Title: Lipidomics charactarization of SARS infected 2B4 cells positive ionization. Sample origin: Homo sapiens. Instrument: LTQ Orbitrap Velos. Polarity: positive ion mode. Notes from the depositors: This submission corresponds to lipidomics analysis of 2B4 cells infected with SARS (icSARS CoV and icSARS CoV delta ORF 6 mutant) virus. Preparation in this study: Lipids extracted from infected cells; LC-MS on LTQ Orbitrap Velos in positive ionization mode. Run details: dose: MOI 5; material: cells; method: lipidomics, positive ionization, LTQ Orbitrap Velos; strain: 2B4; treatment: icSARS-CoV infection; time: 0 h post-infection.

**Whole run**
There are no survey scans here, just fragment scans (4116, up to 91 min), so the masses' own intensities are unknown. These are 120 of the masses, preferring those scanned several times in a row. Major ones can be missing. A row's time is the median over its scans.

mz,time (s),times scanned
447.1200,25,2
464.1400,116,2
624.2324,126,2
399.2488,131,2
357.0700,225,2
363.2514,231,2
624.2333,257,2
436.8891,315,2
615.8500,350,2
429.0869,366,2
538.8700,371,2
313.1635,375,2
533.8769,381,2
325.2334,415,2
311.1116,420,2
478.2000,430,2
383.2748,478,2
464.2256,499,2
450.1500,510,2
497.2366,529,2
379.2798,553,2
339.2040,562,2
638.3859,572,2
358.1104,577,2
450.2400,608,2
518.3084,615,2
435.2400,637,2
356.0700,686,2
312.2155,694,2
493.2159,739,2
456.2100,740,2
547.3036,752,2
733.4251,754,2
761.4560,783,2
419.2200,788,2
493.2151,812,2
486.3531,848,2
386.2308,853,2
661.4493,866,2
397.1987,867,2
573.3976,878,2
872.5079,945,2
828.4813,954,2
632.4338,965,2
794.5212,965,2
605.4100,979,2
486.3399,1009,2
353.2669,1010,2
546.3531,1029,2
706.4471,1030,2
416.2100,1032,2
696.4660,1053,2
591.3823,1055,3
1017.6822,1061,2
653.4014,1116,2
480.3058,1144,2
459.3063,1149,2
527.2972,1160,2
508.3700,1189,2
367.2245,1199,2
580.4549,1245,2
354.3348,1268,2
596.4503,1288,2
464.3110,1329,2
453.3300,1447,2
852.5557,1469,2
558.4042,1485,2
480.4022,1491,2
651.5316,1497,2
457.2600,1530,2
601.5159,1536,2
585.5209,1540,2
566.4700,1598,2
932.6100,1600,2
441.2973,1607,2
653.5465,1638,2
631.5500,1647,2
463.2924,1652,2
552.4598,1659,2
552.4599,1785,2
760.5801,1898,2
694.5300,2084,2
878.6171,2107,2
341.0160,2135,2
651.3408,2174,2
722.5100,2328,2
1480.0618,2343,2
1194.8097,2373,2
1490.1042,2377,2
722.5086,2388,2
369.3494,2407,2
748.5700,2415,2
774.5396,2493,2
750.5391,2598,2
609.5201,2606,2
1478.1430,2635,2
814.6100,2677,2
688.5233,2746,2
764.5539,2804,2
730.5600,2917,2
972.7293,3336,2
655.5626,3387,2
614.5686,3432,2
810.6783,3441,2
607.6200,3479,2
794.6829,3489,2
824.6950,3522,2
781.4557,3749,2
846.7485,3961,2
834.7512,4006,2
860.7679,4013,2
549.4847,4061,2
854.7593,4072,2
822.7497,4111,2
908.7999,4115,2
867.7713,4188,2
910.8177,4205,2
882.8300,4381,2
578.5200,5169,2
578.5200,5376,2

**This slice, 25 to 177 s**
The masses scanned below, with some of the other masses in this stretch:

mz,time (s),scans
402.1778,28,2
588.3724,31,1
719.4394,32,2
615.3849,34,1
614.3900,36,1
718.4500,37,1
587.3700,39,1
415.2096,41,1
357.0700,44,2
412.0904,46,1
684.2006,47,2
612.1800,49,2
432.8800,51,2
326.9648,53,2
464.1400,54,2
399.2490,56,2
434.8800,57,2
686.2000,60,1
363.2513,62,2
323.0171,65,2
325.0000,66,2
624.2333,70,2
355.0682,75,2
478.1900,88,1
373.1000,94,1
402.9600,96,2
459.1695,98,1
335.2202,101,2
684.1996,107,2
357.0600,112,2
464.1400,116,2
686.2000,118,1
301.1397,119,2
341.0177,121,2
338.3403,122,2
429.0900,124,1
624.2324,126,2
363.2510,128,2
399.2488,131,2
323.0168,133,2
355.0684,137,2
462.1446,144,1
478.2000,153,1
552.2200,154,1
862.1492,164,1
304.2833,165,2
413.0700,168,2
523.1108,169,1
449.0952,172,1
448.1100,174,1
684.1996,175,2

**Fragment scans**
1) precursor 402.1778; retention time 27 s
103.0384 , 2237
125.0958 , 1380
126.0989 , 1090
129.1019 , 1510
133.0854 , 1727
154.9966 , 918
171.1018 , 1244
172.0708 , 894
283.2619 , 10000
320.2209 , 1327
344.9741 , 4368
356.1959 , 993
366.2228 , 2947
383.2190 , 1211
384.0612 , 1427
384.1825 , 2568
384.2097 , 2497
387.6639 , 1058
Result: Low-mass fragments fit 172.0708 C6H10N3O3+, 133.0854 C6H13O3+, 129.1019 C6H13N2O+, 125.0958 C8H13O+, 103.0384 C4H7O3+.

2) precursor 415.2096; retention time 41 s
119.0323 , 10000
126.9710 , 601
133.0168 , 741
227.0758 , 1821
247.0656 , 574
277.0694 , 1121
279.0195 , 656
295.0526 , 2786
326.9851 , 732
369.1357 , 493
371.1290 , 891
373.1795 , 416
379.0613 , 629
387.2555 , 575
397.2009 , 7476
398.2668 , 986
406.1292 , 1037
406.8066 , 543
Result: Best ion formula, uncertain: C24H31O6+. Some main peaks are unassigned, so the spectrum may be mixed.

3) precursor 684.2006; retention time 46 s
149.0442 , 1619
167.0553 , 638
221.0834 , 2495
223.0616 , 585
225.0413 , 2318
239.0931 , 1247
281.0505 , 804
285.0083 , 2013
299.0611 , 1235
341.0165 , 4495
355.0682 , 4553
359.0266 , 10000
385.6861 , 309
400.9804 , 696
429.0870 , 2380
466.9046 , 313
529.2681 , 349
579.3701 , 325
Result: Likely siloxane background ion. Confidence 0.95.

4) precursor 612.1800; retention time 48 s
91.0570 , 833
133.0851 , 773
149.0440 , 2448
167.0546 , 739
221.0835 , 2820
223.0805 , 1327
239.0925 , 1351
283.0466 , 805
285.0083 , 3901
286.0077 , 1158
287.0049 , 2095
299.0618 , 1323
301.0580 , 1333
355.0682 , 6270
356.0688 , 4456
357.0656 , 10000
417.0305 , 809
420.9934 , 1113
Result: Likely siloxane background ion. A better scan would help confirm this. Confidence 0.93.

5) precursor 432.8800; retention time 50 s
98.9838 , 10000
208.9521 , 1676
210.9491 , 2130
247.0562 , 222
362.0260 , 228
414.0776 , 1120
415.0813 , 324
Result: Likely inorganic or metal-containing ion. Confidence 0.80.

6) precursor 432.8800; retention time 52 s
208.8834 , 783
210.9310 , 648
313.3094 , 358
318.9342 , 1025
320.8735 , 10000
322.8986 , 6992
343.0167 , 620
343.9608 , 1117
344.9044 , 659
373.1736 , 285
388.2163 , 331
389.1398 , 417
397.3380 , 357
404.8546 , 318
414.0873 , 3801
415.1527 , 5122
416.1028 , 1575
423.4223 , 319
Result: Likely inorganic or metal-containing ion. A better scan would help confirm this. Confidence 0.78.

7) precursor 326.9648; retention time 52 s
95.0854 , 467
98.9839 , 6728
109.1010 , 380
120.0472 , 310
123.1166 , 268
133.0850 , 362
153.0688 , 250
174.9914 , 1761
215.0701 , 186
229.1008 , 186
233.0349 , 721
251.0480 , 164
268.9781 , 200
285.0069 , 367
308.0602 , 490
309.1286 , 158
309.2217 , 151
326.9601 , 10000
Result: Low-mass fragments fit 109.1010 C8H13+, 95.0854 C7H11+.

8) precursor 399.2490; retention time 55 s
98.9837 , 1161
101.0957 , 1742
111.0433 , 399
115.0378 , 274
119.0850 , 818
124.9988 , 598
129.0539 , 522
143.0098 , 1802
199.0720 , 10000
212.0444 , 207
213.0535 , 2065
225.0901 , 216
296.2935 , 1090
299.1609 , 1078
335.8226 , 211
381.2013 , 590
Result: Tentatively Tri(butoxyethyl)phosphate, CCCCOCCOP(=O)(OCCOCCCC)OCCOCCCC (C18H39O7P, [M+H]+). Confidence 0.61.
Chance of each structure for C18H39O7P [M+H]+: Tri(butoxyethyl)phosphate, CCCCOCCOP(=O)(OCCOCCCC)OCCOCCCC 0.61; tris[1-(2-methylpropoxy)ethyl] phosphate, CC(C)COC(C)OP(=O)(OC(C)OCC(C)C)OC(C)OCC(C)C 0.05; tris[2-(2-methylpropoxy)ethyl] phosphate, CC(C)COCCOP(=O)(OCCOCC(C)C)OCCOCC(C)C 0.03; none of these 0.31
Peak assignments: m/z 98.9837 H4O4P+; m/z 101.0957 C6H13O+; m/z 119.0850 C9H11+; m/z 124.9988 C2H6O4P+; m/z 129.0539 C6H9O3+; m/z 143.0098 C2H8O5P+; m/z 199.0720 C6H16O5P+; m/z 299.1609 C12H28O6P+ (C6H12O lost)

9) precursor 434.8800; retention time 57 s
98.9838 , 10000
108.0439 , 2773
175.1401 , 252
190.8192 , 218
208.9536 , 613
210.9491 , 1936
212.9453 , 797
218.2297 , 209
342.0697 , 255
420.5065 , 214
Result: Likely inorganic or metal-containing ion. Confidence 0.80.

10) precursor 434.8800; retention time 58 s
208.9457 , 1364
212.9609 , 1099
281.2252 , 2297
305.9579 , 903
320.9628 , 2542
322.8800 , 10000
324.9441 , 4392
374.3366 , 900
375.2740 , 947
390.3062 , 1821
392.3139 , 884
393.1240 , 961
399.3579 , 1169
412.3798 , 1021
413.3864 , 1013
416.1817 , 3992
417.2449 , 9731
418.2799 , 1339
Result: Likely inorganic or metal-containing ion. A better scan would help confirm this. Confidence 0.78.

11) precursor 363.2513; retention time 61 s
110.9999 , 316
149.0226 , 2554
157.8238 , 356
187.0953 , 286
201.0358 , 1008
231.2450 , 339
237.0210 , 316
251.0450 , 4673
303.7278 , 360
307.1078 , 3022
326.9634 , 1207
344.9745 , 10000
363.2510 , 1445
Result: Best ion formula, uncertain: C22H35O4+. Some main peaks are unassigned, so the spectrum may be mixed.

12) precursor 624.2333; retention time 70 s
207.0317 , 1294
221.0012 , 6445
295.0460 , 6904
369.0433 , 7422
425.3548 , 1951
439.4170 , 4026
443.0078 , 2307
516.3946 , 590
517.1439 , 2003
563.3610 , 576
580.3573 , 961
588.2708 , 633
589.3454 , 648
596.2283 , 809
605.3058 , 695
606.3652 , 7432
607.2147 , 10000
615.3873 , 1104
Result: Likely siloxane background ion. A better scan would help confirm this. Confidence 0.93.

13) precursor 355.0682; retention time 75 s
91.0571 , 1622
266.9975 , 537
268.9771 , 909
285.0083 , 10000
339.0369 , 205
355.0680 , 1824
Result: Likely siloxane background ion. Confidence 0.95.

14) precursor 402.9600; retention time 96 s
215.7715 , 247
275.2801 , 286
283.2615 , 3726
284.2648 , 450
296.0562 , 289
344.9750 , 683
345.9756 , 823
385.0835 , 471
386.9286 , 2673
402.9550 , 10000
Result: Likely inorganic or metal-containing ion. A better scan would help confirm this. Confidence 0.74.

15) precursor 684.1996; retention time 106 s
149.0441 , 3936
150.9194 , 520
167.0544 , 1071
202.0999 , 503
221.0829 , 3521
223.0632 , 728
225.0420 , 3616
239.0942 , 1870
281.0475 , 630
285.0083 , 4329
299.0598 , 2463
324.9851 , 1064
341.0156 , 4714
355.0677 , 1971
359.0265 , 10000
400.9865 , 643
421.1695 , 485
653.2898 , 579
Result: Likely siloxane background ion. Confidence 0.95.

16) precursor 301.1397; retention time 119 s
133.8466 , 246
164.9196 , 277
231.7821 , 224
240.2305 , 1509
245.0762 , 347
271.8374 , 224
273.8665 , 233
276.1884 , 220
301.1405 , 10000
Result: Best ion formula, uncertain: C16H22NaO4+.

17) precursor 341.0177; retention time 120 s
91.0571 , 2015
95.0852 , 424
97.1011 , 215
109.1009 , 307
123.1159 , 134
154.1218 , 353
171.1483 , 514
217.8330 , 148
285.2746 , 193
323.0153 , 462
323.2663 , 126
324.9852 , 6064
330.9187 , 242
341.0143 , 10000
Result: Low-mass fragments fit 109.1009 C8H13+, 95.0852 C7H11+.

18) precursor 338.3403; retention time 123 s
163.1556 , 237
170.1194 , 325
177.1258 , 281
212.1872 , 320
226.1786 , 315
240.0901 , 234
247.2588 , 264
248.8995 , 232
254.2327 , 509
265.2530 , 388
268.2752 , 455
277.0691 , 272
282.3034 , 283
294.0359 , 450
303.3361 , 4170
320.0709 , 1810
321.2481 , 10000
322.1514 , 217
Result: Ion formula C22H44NO+; adduct and structure open. A better scan would help confirm this. Some main peaks are unassigned, so the spectrum may be mixed.

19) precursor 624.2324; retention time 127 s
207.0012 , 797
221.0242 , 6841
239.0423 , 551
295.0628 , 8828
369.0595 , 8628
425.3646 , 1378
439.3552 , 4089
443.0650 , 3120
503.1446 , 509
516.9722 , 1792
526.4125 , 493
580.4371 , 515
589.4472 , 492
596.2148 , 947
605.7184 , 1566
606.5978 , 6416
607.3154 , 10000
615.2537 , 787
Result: Likely siloxane background ion. A better scan would help confirm this. Confidence 0.93.

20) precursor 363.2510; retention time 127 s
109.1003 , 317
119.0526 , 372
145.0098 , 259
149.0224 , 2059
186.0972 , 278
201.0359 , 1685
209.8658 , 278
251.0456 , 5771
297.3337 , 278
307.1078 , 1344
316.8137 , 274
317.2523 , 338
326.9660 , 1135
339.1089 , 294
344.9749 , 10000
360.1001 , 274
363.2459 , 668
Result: Best ion formula, uncertain: C22H35O4+. Some main peaks are unassigned, so the spectrum may be mixed.

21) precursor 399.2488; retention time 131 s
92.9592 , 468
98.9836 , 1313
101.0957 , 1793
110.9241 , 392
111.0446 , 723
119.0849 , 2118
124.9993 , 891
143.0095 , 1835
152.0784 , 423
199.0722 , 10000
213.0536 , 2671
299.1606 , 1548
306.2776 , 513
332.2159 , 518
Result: Tentatively Tri(butoxyethyl)phosphate, CCCCOCCOP(=O)(OCCOCCCC)OCCOCCCC (C18H39O7P, [M+H]+). Confidence 0.61. Likely class: Organic phosphoric acids and derivatives.
Chance of each structure for C18H39O7P [M+H]+: Tri(butoxyethyl)phosphate, CCCCOCCOP(=O)(OCCOCCCC)OCCOCCCC 0.61; tris[1-(2-methylpropoxy)ethyl] phosphate, CC(C)COC(C)OP(=O)(OC(C)OCC(C)C)OC(C)OCC(C)C 0.05; tris[2-(2-methylpropoxy)ethyl] phosphate, CC(C)COCCOP(=O)(OCCOCC(C)C)OCCOCC(C)C 0.03; none of these 0.31
Peak assignments: m/z 98.9836 H4O4P+; m/z 101.0957 C6H13O+; m/z 111.0446 C6H7O2+; m/z 119.0849 C9H11+; m/z 124.9993 C2H6O4P+; m/z 143.0095 C2H8O5P+; m/z 199.0722 C6H16O5P+; m/z 299.1606 C12H28O6P+ (C6H12O lost)

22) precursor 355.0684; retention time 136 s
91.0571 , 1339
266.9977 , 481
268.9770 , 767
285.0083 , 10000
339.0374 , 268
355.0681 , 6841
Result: Likely siloxane background ion. Confidence 0.95.

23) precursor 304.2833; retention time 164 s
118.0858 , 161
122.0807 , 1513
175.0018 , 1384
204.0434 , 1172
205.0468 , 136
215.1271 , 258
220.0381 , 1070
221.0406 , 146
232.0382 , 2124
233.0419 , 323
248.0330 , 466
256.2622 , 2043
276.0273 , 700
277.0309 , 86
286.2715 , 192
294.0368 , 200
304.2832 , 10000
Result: Ion formula C17H38NO3+; adduct and structure open. A better scan would help confirm this.

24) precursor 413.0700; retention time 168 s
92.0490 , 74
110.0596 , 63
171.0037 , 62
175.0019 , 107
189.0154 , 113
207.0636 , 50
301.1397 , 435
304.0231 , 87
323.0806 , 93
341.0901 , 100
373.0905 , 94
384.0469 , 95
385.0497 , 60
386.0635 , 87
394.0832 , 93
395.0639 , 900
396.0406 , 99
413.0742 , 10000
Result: Low-mass fragments fit 110.0596 C6H8NO+, 92.0490 C6H6N+.

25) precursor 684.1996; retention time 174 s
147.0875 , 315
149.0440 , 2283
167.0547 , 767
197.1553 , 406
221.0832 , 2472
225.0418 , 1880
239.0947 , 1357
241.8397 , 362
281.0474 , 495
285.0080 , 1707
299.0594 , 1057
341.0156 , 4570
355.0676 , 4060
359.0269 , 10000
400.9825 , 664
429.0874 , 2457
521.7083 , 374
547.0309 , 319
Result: Likely siloxane background ion. Confidence 0.95.

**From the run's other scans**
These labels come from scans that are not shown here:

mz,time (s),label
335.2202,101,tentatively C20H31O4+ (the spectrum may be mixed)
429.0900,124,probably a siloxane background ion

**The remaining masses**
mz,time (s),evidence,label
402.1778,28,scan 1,not assigned
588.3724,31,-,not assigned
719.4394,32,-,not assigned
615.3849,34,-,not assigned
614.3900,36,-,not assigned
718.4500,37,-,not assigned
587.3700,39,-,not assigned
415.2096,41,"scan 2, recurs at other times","tentatively C24H31O6+ (the spectrum may be mixed) (perhaps background, or a peak's tail)"
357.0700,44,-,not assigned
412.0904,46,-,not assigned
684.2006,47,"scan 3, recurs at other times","probably a siloxane background ion (perhaps background, or a peak's tail)"
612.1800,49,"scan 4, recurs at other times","probably a siloxane background ion (perhaps background, or a peak's tail)"
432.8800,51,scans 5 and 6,probably an inorganic or metal-containing ion
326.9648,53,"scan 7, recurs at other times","not assigned (perhaps background, or a peak's tail)"
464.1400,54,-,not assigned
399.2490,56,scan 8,"tentatively Tri(butoxyethyl)phosphate, C18H39O7P [M+H]+, usually a lab contaminant"
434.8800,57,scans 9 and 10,probably an inorganic or metal-containing ion
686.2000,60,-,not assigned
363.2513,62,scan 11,tentatively C22H35O4+ (the spectrum may be mixed)
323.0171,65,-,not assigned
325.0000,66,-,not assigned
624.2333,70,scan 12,probably a siloxane background ion
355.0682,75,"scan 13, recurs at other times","probably a siloxane background ion (perhaps background, or a peak's tail)"
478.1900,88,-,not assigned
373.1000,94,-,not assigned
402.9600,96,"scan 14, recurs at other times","probably an inorganic or metal-containing ion (perhaps background, or a peak's tail)"
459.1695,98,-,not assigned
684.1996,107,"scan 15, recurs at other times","probably a siloxane background ion (perhaps background, or a peak's tail)"
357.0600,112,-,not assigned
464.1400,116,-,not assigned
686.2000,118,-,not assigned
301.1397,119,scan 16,tentatively C16H22NaO4+
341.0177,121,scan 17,not assigned
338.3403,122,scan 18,probably C22H44NO+ (the spectrum may be mixed)
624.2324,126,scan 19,probably a siloxane background ion
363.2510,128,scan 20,tentatively C22H35O4+ (the spectrum may be mixed)
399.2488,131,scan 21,"tentatively Tri(butoxyethyl)phosphate, C18H39O7P [M+H]+, usually a lab contaminant"
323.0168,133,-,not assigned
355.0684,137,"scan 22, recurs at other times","probably a siloxane background ion (perhaps background, or a peak's tail)"
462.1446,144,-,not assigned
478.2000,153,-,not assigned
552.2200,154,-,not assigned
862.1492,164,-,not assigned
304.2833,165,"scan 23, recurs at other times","probably C17H38NO3+ (perhaps background, or a peak's tail)"
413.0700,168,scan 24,not assigned
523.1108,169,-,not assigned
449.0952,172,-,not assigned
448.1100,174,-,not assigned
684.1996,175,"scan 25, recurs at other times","probably a siloxane background ion (perhaps background, or a peak's tail)"